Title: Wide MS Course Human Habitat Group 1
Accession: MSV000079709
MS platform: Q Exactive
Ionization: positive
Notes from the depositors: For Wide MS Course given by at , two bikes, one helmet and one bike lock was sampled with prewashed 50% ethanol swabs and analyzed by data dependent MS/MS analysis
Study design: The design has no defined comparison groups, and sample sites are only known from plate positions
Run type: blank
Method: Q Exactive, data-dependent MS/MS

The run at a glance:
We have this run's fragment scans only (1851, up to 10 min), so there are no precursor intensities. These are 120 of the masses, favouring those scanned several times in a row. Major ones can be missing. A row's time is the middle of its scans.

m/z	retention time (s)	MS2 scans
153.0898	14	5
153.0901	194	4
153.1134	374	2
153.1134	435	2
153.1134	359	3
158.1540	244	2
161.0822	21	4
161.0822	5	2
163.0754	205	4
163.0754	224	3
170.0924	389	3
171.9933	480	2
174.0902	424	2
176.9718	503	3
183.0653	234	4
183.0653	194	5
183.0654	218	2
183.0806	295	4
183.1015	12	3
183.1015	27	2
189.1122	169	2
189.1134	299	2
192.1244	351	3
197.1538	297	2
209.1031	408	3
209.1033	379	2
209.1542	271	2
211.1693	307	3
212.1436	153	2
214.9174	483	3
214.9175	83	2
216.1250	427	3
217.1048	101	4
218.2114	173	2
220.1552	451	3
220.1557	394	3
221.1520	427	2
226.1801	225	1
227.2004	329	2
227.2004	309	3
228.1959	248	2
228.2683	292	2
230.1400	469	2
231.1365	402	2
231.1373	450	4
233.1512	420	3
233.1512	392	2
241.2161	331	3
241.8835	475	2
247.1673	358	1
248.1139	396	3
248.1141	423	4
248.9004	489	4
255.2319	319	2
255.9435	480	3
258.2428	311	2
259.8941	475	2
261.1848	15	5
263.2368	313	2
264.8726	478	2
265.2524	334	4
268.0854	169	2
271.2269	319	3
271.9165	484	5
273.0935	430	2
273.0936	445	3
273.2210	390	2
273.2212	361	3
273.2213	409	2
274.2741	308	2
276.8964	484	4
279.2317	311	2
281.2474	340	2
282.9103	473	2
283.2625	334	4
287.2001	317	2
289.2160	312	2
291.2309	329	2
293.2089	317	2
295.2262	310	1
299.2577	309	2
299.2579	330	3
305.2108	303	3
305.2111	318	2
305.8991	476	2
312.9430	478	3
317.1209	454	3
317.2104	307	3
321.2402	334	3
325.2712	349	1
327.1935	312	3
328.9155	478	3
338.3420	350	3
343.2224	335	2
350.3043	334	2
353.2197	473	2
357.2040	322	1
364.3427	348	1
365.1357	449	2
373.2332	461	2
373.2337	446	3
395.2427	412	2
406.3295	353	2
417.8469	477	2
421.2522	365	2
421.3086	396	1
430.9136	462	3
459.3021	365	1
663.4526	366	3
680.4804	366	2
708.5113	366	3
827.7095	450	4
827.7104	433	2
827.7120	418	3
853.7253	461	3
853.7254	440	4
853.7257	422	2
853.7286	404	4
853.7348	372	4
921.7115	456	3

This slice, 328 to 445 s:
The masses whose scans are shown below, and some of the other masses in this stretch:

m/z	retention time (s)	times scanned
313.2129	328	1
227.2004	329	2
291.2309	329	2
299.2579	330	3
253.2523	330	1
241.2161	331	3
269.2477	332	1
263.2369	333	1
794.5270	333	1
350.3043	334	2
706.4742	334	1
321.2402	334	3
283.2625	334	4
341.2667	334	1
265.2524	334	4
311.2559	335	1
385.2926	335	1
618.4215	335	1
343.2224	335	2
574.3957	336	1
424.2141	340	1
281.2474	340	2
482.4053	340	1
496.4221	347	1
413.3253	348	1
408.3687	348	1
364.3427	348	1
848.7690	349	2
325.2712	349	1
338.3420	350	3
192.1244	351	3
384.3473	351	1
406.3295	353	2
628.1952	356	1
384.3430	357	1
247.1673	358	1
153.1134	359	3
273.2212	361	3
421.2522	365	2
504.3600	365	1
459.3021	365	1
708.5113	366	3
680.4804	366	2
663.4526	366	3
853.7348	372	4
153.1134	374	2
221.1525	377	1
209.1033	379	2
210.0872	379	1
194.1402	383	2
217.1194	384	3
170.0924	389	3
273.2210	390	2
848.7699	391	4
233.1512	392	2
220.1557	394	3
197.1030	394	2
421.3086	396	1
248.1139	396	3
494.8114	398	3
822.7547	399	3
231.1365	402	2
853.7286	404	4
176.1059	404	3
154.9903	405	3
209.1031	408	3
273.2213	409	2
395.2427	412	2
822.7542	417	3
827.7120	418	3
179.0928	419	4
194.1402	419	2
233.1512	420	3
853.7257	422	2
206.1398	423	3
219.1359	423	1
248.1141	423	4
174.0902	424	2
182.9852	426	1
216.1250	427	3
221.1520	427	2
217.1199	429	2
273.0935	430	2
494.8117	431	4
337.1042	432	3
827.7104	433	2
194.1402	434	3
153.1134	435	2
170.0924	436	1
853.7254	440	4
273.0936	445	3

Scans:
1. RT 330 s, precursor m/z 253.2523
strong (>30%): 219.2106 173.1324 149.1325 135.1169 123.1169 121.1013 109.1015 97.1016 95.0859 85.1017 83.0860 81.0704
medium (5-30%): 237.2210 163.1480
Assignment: Composition C17H33O+; not identified further. Confidence 1.00.

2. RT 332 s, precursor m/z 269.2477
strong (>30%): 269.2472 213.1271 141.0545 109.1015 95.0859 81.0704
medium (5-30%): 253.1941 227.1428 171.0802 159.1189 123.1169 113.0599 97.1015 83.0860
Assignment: Fragments: 109.1015 C8H13+, 95.0859 C7H11+, 83.0860 C6H11+, 81.0704 C6H9+. Composition C17H33O2+; not identified further. Confidence 0.99.

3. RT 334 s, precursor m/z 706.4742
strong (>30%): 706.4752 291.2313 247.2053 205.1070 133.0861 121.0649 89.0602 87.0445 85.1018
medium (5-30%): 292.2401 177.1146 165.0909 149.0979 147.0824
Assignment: Composition C36H68NO12+; not identified further. Confidence 0.93.

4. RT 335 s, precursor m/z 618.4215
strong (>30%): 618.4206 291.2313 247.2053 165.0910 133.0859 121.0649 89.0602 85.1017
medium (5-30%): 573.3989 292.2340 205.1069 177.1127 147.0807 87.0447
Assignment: Likely formula C32H56O10 ([M+NH4]+, ion C32H60NO10+). Confidence 0.98.

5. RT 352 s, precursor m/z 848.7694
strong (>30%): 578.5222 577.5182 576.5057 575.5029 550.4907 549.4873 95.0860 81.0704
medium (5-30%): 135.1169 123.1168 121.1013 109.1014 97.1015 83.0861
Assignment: [M+NH4]+ of TG 50:2, C53H98O6 (rule-based lipid annotation).

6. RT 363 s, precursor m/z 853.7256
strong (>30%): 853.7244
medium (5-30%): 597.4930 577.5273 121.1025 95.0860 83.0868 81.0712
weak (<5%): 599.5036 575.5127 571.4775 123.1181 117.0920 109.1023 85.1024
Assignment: Best ion formula, uncertain: C53H98NaO6+.

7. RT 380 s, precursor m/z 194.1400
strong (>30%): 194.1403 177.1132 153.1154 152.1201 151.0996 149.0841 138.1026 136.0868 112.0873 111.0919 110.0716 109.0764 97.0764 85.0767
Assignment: Fragments: 136.0868 C7H10N3+, 112.0873 C5H10N3+. Composition C9H16N5+; not identified further. Confidence 0.99.

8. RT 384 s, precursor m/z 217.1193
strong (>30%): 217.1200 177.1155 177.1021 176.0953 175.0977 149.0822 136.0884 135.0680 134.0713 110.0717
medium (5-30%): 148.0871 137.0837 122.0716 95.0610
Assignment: Best ion formula, uncertain: C10H13N6+. This scan alone may not settle the call. Confidence 0.72.

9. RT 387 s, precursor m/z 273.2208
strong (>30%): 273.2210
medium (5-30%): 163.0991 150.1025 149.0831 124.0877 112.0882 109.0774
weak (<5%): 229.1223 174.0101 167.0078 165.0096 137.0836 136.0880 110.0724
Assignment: Best ion formula, uncertain: C19H29O+. This scan alone may not settle the call.

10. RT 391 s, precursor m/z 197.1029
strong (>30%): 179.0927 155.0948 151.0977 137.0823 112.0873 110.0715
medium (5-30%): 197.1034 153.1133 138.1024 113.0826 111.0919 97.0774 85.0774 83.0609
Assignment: Fragment formulas: 179.0927 C8H11N4O+, 151.0977 C7H11N4+, 137.0823 C6H9N4+, 112.0873 C5H10N3+, 111.0919 C6H11N2+, 110.0715 C5H8N3+. Likely formula C8H12N4O2 ([M+H]+, ion C8H13N4O2+). Confidence 0.83.
Structure candidates for C8H12N4O2 [M+H]+, most likely first:
- 2-acetamido-3-(1H-imidazol-5-yl)propanamide, CC(=O)NC(Cc1cnc[nH]1)C(N)=O (9%)
- N-acetyl-2-amino-3-(1H-imidazol-5-yl)propanamide, CC(=O)NC(=O)C(N)Cc1cnc[nH]1 (6%)
- CC(=N)NC(Cc1cnc[nH]1)C(=O)O (in silico) (3%)
- something else (82%)

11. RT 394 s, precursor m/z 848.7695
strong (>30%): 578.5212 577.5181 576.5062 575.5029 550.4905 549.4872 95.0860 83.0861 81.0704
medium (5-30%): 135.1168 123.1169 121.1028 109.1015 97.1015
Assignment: Assigned product ions: 95.0860 C7H11+, 83.0861 C6H11+, 81.0704 C6H9+. Level 3: TG 50:2 | C53H98O6 | [M+NH4]+.

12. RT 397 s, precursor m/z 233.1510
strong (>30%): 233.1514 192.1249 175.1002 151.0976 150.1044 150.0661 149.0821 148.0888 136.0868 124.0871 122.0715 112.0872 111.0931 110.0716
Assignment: Composition C11H17N6+; not identified further. Another ion of the same compound would help confirm this. Confidence 0.93.

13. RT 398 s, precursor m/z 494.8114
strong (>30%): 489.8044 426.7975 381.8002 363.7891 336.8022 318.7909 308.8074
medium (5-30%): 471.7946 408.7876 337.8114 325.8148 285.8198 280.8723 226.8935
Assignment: Reads as inorganic or metal-containing ion. Confidence 0.80.

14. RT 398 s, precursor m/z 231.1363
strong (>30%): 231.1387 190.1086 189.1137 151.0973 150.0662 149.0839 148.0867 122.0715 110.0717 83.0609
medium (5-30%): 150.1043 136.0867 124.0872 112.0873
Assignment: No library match. Formula: undetermined. Low-mass fragments fit 151.0973 C6H15O4+, 122.0715 C6H8N3+, 112.0873 C5H10N3+, 110.0717 C5H8N3+, 83.0609 C4H7N2+. Often a marker: 110.0717 (histidine immonium); isomers are possible.

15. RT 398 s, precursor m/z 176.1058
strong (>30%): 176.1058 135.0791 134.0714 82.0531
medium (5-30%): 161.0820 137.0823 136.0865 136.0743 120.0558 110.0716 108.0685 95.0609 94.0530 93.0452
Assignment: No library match. Formula: undetermined. Low-mass fragments fit 137.0823 C6H9N4+, 134.0714 C7H8N3+, 120.0558 C6H6N3+, 110.0716 C5H8N3+.

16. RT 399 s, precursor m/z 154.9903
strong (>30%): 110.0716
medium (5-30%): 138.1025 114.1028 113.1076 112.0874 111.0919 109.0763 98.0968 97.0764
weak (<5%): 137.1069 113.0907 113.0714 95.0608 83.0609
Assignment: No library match. Formula: undetermined.

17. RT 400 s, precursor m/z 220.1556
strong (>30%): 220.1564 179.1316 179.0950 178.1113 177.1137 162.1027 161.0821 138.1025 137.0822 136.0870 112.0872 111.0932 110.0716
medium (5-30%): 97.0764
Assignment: Best ion formula, uncertain: C11H18N5+. Confidence 0.52.

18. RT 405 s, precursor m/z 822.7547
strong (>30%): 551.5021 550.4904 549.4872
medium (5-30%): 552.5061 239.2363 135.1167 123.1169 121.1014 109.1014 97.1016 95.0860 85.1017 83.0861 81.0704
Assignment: Level 3: TG 48:1 | C51H96O6 | [M+NH4]+. Only the total of carbons and double bonds is known.

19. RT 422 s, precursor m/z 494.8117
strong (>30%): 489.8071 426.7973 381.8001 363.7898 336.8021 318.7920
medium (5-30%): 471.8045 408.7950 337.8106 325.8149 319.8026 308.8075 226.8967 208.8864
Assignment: Reads as inorganic or metal-containing ion. Confidence 0.80.

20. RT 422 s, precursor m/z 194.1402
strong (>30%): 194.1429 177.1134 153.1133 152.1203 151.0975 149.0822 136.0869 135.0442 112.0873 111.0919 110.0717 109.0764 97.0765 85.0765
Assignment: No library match. Formula: undetermined. Losses from the precursor: NH3 to 177.1134, C2H7N to 149.0822. Low-mass fragments fit 151.0975 C6H15O4+, 149.0822 C7H9N4+, 112.0873 C5H10N3+, 111.0919 C6H11N2+, 110.0717 C5H8N3+. Often a marker: 110.0717 (histidine immonium); isomers are possible.

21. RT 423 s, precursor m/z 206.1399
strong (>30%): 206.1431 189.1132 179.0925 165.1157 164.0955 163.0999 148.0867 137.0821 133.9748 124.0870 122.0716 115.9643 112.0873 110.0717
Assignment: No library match. Formula: undetermined. Losses from the precursor: NH3 to 189.1132. Low-mass fragments fit 124.0870 C6H10N3+, 122.0716 C6H8N3+, 112.0873 C5H10N3+, 110.0717 C5H8N3+. Often a marker: 110.0717 (histidine immonium); isomers are possible.

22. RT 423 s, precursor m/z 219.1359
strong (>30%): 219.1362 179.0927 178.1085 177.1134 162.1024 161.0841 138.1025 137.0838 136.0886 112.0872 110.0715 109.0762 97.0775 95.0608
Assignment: Composition C10H15N6+; not identified further.

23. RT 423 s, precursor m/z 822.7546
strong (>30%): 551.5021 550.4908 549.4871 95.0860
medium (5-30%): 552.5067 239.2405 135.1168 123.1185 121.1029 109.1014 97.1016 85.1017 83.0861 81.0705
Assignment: Composition C51H100NO6+; not identified further. This scan alone may not settle the call.

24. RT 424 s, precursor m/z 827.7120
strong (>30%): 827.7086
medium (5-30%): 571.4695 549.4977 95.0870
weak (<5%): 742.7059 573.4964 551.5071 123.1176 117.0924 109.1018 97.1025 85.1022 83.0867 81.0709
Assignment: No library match. Formula: undetermined. Low-mass fragments fit 123.1176 C9H15+, 109.1018 C8H13+.

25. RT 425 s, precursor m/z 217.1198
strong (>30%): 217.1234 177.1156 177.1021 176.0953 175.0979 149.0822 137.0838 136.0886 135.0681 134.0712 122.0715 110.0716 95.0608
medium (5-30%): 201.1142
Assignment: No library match. Formula: undetermined. Low-mass fragments fit 122.0715 C6H8N3+, 110.0716 C5H8N3+, 95.0608 C5H7N2+. Often a marker: 110.0716 (histidine immonium); isomers are possible.

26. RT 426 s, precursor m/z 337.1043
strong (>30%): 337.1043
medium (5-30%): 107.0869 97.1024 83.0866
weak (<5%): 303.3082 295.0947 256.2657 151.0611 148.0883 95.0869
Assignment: Best ion formula, uncertain: C18H18NaO5+. Confidence 0.62.
Structure candidates for C18H18O5 [M+Na]+, most likely first:
- COc1cc2c(c(OC)c1OC)C(c1ccccc1)CC(=O)O2 (17%)
- something else (83%)

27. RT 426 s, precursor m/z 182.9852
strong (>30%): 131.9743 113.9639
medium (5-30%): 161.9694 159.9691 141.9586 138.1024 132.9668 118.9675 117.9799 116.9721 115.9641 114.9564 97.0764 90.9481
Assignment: Reads as inorganic or metal-containing ion. Confidence 0.80.

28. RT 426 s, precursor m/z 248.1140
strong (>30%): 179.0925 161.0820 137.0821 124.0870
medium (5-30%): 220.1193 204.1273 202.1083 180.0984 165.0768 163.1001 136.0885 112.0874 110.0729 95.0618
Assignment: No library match. Formula: undetermined. Losses from the precursor: CO to 220.1193. Low-mass fragments fit 165.0768 C6H13O5+, 124.0870 C6H10N3+, 112.0874 C5H10N3+.

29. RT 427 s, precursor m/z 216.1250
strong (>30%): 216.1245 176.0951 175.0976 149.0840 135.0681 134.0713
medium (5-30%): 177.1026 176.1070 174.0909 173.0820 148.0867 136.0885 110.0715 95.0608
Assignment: Best ion formula, uncertain: C11H14N5+. The call may need more than this one scan. Confidence 0.60.

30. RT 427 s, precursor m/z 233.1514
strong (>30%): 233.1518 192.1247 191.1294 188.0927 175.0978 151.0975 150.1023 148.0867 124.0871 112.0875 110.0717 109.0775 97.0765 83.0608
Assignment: Best ion formula, uncertain: C11H17N6+. Another ion of the same compound would help confirm this. Confidence 0.79.

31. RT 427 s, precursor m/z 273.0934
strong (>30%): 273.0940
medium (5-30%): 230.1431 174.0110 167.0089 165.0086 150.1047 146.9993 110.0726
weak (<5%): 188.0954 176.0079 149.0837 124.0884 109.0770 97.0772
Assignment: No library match. Formula: undetermined.

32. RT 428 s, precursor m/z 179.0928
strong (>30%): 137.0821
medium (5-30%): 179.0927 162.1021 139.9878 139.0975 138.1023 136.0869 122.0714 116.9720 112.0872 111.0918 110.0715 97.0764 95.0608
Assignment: Likely formula C8H10N4O ([M+H]+, ion C8H11N4O+). Confidence 0.83.

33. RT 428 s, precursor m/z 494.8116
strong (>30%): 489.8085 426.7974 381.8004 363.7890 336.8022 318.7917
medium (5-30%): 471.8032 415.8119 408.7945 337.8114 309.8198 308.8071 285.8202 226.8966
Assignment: Reads as inorganic or metal-containing ion. Confidence 0.80.

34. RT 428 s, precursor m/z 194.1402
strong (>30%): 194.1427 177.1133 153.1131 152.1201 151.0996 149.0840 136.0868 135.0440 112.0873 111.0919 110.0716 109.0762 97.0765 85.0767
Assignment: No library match. Formula: undetermined. Losses from the precursor: C2H7N to 149.0840. Low-mass fragments fit 112.0873 C5H10N3+, 111.0919 C6H11N2+, 110.0716 C5H8N3+, 97.0765 C5H9N2+, 85.0767 C4H9N2+. Often a marker: 110.0716 (histidine immonium); isomers are possible.

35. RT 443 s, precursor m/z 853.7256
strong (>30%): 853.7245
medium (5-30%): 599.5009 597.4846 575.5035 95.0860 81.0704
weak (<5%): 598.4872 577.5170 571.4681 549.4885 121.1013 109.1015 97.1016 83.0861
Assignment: Peaks explained: 575.5035 C35H68NaO4+, 109.1015 C8H13+, 97.1016 C7H13+, 95.0860 C7H11+, 83.0861 C6H11+, 81.0704 C6H9+. Best ion formula, uncertain: C53H98NaO6+.

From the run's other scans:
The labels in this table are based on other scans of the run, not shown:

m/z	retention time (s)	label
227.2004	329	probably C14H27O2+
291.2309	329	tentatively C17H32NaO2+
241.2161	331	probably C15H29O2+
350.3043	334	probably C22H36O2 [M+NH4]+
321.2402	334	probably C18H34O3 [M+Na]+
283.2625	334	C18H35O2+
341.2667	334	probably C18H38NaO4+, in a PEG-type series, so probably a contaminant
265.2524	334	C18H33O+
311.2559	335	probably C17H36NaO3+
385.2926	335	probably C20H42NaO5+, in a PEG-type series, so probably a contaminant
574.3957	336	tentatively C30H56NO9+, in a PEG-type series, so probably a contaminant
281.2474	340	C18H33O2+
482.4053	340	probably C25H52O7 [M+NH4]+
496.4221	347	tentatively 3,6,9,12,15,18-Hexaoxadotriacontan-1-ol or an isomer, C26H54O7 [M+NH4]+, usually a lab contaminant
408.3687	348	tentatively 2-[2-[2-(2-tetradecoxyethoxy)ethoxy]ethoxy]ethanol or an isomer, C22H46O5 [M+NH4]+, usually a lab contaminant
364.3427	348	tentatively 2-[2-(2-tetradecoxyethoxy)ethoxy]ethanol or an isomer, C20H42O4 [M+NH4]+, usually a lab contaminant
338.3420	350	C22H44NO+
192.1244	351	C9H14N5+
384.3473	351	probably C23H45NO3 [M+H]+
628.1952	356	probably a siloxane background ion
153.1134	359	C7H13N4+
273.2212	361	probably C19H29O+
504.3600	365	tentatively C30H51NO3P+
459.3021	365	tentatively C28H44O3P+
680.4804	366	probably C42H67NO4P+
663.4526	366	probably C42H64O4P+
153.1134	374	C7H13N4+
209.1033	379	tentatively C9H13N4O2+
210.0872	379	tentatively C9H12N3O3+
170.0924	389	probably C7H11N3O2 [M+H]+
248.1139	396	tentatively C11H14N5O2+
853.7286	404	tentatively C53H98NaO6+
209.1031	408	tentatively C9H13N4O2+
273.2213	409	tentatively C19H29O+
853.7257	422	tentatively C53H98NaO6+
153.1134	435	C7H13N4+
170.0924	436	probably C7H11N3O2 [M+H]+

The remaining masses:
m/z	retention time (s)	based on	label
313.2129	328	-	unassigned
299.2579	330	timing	probably [M+H]+ of the molecule that gives 321.2402 (C18H34O3)
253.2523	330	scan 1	C17H33O+
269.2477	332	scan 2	C17H33O2+
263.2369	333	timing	probably [M+H-2H2O]+ of the molecule that gives 321.2402 (C18H34O3)
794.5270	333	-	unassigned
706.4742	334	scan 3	C36H68NO12+, in a PEG-type series, so probably a contaminant
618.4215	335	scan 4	probably C32H56O10 [M+NH4]+, in a PEG-type series, so probably a contaminant
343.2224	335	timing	probably [M+2Na-H]+ of the molecule that gives 321.2402 (C18H34O3)
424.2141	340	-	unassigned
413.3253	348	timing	probably [M+Na]+ of the molecule that gives 408.3687 (C22H46O5), usually a lab contaminant
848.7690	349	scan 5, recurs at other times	TG 50:2, C53H98O6 [M+NH4]+ (perhaps background, or a peak's tail)
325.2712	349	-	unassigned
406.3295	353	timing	probably [M+Na]+ of the molecule that gives 384.3473 (C23H45NO3)
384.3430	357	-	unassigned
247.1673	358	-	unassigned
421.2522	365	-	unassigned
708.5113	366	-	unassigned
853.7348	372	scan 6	tentatively C53H98NaO6+
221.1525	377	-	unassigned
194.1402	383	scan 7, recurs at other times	C9H16N5+ (perhaps background, or a peak's tail)
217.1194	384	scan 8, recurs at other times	tentatively C10H13N6+ (perhaps background, or a peak's tail)
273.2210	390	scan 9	tentatively C19H29O+
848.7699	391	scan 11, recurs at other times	TG 50:2, C53H98O6 [M+NH4]+ (perhaps background, or a peak's tail)
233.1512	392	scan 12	probably C11H17N6+
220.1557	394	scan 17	tentatively C11H18N5+
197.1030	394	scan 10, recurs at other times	probably C8H12N4O2 [M+H]+ (perhaps background, or a peak's tail)
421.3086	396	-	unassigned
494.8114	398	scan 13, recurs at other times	probably an inorganic or metal-containing ion (perhaps background, or a peak's tail)
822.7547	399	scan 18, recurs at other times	TG 48:1, C51H96O6 [M+NH4]+ (perhaps background, or a peak's tail)
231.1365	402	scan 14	unassigned
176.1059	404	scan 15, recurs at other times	unassigned (perhaps background, or a peak's tail)
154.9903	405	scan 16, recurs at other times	unassigned (perhaps background, or a peak's tail)
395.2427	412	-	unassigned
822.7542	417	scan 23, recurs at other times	probably C51H100NO6+ (perhaps background, or a peak's tail)
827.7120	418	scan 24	unassigned
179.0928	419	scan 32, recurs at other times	probably C8H10N4O [M+H]+ (perhaps background, or a peak's tail)
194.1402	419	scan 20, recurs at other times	unassigned (perhaps background, or a peak's tail)
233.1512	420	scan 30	tentatively C11H17N6+
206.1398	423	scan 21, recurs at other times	unassigned (perhaps background, or a peak's tail)
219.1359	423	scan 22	probably C10H15N6+
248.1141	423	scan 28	unassigned
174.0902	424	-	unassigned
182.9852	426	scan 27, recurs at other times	probably an inorganic or metal-containing ion (perhaps background, or a peak's tail)
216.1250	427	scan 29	tentatively C11H14N5+
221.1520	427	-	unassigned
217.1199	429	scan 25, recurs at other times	unassigned (perhaps background, or a peak's tail)
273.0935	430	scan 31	unassigned
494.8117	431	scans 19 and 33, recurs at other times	probably an inorganic or metal-containing ion (perhaps background, or a peak's tail)
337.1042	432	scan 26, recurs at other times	tentatively C18H18NaO5+ (perhaps background, or a peak's tail)
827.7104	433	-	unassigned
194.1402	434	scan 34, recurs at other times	unassigned (perhaps background, or a peak's tail)
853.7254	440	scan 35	tentatively C53H98NaO6+
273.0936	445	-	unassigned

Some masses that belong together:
- At 334 s, 4 masses probably come from one molecule, C18H34O3: 321.2402 [M+Na]+, 299.2579 [M+H]+, 263.2369 [M+H-2H2O]+ and 343.2224 [M+2Na-H]+.
- At 348 s, 2 masses probably come from one molecule, tentatively 2-[2-[2-(2-tetradecoxyethoxy)ethoxy]ethoxy]ethanol or an isomer (C22H46O5), usually a lab contaminant: 408.3687 [M+NH4]+ and 413.3253 [M+Na]+.
- At 351 s, 2 masses probably come from one molecule, C23H45NO3: 384.3473 [M+H]+ and 406.3295 [M+Na]+.